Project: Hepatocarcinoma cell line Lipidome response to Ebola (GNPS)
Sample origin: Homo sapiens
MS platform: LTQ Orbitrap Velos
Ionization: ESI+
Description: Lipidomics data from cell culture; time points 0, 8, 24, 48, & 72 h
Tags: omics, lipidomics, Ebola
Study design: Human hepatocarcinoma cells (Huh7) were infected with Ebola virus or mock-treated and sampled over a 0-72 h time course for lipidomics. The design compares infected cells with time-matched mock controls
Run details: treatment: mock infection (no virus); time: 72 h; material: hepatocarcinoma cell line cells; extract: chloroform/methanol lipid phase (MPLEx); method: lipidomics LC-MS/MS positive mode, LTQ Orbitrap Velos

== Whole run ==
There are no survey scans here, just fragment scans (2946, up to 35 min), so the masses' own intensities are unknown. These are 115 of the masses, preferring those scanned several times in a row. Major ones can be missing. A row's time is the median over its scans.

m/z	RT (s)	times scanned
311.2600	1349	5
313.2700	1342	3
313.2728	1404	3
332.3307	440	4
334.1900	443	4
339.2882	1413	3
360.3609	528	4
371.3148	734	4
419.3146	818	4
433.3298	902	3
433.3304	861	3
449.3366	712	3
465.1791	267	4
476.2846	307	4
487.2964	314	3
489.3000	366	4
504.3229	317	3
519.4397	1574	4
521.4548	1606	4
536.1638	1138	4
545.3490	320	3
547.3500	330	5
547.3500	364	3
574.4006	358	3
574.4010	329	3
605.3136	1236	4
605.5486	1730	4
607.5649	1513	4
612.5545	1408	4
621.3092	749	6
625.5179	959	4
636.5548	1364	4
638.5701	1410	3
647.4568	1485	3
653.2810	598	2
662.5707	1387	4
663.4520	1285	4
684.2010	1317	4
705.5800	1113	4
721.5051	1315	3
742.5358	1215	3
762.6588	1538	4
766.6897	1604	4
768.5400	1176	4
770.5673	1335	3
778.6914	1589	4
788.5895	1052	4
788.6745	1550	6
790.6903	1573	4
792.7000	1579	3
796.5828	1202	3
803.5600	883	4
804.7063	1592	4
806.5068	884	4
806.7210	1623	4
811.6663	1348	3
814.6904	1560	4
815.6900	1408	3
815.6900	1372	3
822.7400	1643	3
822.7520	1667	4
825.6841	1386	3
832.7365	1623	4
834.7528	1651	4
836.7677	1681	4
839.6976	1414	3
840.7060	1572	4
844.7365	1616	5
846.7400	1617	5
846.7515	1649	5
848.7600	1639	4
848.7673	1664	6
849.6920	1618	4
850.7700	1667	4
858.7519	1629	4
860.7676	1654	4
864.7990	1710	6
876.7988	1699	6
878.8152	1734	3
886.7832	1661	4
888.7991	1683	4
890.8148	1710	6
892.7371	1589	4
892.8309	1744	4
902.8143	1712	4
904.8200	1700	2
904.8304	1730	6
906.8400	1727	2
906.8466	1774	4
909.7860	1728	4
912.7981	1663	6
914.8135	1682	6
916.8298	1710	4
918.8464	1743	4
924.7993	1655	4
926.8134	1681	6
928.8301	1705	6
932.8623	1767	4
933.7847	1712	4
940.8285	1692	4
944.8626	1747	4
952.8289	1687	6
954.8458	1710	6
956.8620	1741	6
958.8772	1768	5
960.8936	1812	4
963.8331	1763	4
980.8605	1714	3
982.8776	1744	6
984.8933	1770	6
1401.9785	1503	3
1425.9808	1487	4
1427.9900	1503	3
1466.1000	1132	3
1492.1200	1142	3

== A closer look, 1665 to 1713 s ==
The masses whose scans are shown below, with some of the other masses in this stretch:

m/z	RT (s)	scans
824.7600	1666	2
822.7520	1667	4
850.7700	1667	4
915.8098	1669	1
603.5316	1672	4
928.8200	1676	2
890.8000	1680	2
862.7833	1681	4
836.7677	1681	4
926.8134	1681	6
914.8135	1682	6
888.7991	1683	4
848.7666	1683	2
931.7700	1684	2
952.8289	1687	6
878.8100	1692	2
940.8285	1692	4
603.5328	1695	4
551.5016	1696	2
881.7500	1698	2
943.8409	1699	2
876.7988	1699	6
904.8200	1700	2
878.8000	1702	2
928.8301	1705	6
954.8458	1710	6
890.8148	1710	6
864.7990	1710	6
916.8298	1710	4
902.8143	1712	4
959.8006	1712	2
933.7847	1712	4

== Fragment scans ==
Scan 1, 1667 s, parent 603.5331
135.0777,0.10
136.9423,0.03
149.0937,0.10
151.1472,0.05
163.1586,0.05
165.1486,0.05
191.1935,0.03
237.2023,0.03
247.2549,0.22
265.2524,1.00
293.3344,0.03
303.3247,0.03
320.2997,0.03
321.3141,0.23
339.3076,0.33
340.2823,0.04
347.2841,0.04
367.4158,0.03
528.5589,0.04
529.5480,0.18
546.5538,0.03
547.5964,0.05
Tentative composition C39H71O4+.
Peak assignments: 321.3141 C22H41O+; 265.2524 C18H33O+; 151.1472 C11H19+

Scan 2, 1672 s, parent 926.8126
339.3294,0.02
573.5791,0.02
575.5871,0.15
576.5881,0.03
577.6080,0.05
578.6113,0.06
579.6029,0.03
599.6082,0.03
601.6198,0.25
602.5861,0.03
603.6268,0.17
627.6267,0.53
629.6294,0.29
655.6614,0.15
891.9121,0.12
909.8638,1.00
Tentative composition C59H108NO6+. This scan alone may not settle the call.

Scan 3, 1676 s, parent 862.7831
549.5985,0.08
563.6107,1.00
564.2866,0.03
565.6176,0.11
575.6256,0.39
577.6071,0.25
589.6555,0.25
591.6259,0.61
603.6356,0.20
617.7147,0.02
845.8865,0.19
Tentative composition C54H104NO6+.

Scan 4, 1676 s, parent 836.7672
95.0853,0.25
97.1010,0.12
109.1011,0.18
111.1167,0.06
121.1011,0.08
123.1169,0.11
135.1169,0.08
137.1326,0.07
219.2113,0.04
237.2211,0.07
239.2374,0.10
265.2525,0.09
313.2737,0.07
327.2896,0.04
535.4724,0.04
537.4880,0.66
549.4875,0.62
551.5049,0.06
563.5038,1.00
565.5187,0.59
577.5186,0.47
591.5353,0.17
Lipid: TG 49:1 (C52H98O6, [M+NH4]+). Sum composition; the individual chains are not resolved.
Peak assignments: 591.5353 C38H71O4+; 577.5186 C37H69O4+; 565.5187 C36H69O4+; 563.5038 C36H67O4+; 551.5049 C35H67O4+; 549.4875 C35H65O4+; 537.4880 C34H65O4+; 535.4724 C34H63O4+; 327.2896 C20H39O3+; 313.2737 C19H37O3+; 265.2525 C18H33O+; 239.2374 C16H31O+; 237.2211 C16H29O+; 137.1326 C10H17+; 135.1169 C10H15+; 123.1169 C9H15+; 121.1011 C9H13+; 111.1167 C8H15+; 109.1011 C8H13+; 97.1010 C7H13+; 95.0853 C7H11+

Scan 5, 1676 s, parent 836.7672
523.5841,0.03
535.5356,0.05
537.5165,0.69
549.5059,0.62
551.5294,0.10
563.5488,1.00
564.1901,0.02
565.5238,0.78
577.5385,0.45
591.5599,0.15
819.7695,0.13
Tentative composition C52H102NO6+.

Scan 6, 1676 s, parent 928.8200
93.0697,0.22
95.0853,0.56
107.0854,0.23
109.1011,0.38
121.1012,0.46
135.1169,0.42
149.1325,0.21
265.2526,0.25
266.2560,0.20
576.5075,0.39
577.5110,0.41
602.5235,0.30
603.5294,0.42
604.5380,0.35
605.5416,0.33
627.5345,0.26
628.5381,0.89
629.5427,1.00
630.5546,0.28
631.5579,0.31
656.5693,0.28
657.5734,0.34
Tentative composition C59H108NO6+. The selected precursor is its M+2 isotope peak.

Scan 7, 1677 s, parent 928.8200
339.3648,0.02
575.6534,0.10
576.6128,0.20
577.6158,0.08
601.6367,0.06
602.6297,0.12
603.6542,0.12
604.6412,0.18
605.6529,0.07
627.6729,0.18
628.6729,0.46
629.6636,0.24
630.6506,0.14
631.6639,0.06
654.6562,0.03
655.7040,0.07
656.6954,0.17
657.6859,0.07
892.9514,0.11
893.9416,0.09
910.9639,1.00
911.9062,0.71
The ion is C59H108NO6+. The selected precursor is its M+2 isotope peak.

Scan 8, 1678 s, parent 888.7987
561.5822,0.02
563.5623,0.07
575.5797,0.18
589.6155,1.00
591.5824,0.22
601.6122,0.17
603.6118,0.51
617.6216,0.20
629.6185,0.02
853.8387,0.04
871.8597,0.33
Tentative composition C56H106NO6+.

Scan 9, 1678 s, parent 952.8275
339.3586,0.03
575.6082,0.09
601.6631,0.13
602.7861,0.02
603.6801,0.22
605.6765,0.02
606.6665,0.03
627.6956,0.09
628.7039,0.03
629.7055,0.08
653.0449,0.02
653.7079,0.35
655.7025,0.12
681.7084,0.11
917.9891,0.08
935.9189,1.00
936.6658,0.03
Tentative composition C61H110NO6+. This scan alone may not settle the call. Some main peaks are unassigned, so the spectrum may be mixed.

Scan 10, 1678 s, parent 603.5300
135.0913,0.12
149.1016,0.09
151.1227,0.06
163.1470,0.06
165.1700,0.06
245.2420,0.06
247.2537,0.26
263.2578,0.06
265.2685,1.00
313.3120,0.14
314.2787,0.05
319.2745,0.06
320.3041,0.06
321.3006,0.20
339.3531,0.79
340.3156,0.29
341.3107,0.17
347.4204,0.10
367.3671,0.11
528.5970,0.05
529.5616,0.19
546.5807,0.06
The ion is C39H71O4+. This scan alone may not settle the call. Some main peaks are unassigned, so the spectrum may be mixed.

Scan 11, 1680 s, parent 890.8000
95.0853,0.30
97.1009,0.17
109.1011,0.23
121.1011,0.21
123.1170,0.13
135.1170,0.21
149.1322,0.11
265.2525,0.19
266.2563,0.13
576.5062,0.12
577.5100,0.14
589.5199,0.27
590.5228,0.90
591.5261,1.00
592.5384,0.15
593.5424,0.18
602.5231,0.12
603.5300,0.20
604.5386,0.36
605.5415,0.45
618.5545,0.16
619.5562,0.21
Fragments with one fitting formula: 149.1322 C11H17+, 135.1170 C10H15+, 123.1170 C9H15+, 121.1011 C9H13+, 109.1011 C8H13+, 97.1009 C7H13+, 95.0853 C7H11+. No confident formula. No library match.

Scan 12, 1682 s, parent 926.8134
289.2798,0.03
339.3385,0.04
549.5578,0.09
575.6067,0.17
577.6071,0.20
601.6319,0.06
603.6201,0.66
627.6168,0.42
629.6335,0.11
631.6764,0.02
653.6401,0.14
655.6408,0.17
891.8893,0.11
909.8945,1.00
Tentative composition C59H108NO6+. This scan alone may not settle the call.

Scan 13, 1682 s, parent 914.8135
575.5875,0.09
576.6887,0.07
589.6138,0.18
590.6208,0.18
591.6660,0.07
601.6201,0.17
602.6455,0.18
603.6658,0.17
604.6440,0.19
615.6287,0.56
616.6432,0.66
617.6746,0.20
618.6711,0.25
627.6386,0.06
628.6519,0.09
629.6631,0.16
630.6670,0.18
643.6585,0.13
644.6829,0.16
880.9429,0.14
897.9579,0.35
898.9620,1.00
Tentative composition C58H108NO6+.

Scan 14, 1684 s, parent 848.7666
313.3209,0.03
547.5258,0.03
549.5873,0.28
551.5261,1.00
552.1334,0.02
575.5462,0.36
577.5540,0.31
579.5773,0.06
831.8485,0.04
The ion is C53H102NO6+. Likely class: Glycerolipids. This scan alone may not settle the call.
Peak assignments: 577.5540 C38H73O3+

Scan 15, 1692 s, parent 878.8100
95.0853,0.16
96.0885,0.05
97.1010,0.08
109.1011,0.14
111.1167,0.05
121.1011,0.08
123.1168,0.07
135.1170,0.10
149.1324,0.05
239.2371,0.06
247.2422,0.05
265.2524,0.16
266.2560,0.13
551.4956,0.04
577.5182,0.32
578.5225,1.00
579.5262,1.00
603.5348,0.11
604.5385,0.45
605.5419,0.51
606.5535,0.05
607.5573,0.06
Tentative composition C55H106NO6+. The selected precursor is its M+2 isotope peak.

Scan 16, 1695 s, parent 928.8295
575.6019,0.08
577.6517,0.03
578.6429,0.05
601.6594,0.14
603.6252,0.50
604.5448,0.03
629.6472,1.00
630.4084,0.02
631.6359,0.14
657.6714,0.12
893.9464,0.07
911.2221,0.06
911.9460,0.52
Tentative composition C59H110NO6+.

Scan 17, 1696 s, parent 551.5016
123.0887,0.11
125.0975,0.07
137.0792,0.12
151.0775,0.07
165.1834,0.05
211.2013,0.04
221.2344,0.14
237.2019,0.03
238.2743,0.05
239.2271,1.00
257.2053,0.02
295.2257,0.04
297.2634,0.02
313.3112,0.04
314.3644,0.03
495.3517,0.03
Tentative composition C35H67O4+. This scan alone may not settle the call.

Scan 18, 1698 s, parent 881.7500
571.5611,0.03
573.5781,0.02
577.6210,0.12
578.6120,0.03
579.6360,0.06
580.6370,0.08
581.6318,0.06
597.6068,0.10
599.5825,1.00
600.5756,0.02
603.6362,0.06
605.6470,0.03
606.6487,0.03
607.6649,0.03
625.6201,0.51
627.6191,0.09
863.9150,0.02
The ion is C55H102NaO6+. This scan alone may not settle the call.

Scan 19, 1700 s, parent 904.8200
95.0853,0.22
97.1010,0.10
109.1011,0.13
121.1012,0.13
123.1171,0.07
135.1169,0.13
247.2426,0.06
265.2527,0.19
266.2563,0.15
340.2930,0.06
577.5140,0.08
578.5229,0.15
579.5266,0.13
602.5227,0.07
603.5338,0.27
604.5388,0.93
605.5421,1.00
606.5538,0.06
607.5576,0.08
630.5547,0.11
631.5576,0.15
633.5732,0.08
The ion is C57H108NO6+. The selected precursor is its M+2 isotope peak.

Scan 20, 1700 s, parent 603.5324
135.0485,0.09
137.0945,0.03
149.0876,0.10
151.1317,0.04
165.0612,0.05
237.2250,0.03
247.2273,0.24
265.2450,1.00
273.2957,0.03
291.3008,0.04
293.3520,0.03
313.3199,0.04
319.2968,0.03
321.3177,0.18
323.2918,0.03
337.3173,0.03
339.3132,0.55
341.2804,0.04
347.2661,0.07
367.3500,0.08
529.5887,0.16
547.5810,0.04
Tentative composition C39H71O4+. Some main peaks are unassigned, so the spectrum may be mixed.

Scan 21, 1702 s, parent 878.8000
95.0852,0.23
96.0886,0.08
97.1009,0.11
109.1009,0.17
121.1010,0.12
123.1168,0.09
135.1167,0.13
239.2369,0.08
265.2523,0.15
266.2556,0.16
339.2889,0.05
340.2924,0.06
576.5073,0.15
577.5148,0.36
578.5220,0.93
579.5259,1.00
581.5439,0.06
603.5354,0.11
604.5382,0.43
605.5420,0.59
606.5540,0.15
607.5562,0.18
Fragments with one fitting formula: 135.1167 C10H15+, 123.1168 C9H15+, 121.1010 C9H13+, 109.1009 C8H13+, 97.1009 C7H13+, 95.0852 C7H11+. No confident formula. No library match.

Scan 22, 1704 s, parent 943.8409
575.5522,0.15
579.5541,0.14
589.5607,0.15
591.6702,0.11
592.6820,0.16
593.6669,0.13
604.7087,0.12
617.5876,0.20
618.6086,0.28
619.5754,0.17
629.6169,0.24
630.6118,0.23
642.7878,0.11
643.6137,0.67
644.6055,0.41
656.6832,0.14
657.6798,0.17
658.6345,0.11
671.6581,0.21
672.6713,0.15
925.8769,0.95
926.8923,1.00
The ion is C59H111N2O6+. Another ion of the same compound would help confirm this.

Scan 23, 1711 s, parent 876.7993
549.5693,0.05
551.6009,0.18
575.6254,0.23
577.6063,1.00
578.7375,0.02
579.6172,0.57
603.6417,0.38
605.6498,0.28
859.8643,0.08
The ion is C55H106NO6+. This scan alone may not settle the call.

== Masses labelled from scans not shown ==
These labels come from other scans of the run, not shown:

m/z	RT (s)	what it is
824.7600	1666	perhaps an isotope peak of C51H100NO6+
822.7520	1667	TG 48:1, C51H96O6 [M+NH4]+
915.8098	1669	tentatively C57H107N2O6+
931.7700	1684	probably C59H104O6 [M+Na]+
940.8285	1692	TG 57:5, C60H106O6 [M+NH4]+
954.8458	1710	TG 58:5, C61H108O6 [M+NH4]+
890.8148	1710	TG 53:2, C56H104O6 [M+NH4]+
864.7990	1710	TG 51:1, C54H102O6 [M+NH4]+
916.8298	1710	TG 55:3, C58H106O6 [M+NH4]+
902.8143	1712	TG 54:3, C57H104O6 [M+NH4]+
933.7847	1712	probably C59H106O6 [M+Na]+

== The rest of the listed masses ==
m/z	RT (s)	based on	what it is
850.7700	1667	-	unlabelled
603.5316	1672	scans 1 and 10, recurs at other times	tentatively C39H71O4+ (perhaps background, or a peak's tail)
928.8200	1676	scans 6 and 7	perhaps an isotope peak of C59H108NO6+
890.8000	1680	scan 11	unlabelled
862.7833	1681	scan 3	tentatively C54H104NO6+
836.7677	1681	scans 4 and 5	TG 49:1, C52H98O6 [M+NH4]+
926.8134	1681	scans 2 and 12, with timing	probably [M+NH4]+ of the molecule that gives 931.7700 (C59H104O6)
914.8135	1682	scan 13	tentatively C58H108NO6+
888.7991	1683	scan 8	tentatively C56H106NO6+
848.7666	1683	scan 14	probably C53H102NO6+
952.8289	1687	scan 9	tentatively C61H110NO6+ (the spectrum may be mixed)
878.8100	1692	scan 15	perhaps an isotope peak of C55H106NO6+
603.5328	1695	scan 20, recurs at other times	tentatively C39H71O4+ (the spectrum may be mixed) (perhaps background, or a peak's tail)
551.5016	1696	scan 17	tentatively C35H67O4+
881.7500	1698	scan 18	probably C55H102NaO6+
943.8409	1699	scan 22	probably C59H111N2O6+
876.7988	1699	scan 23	probably C55H106NO6+
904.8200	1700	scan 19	perhaps an isotope peak of C57H108NO6+
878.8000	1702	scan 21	unlabelled
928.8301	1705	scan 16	tentatively C59H110NO6+
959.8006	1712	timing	probably [M+Na]+ of the molecule that gives 954.8458 (TG 58:5)

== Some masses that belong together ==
- At 1684 s, 2 masses probably come from one molecule, C59H104O6: 931.7700 [M+Na]+ and 926.8134 [M+NH4]+.
- At 1710 s, 2 masses probably come from one molecule, TG 58:5 (C61H108O6): 954.8458 [M+NH4]+ and 959.8006 [M+Na]+.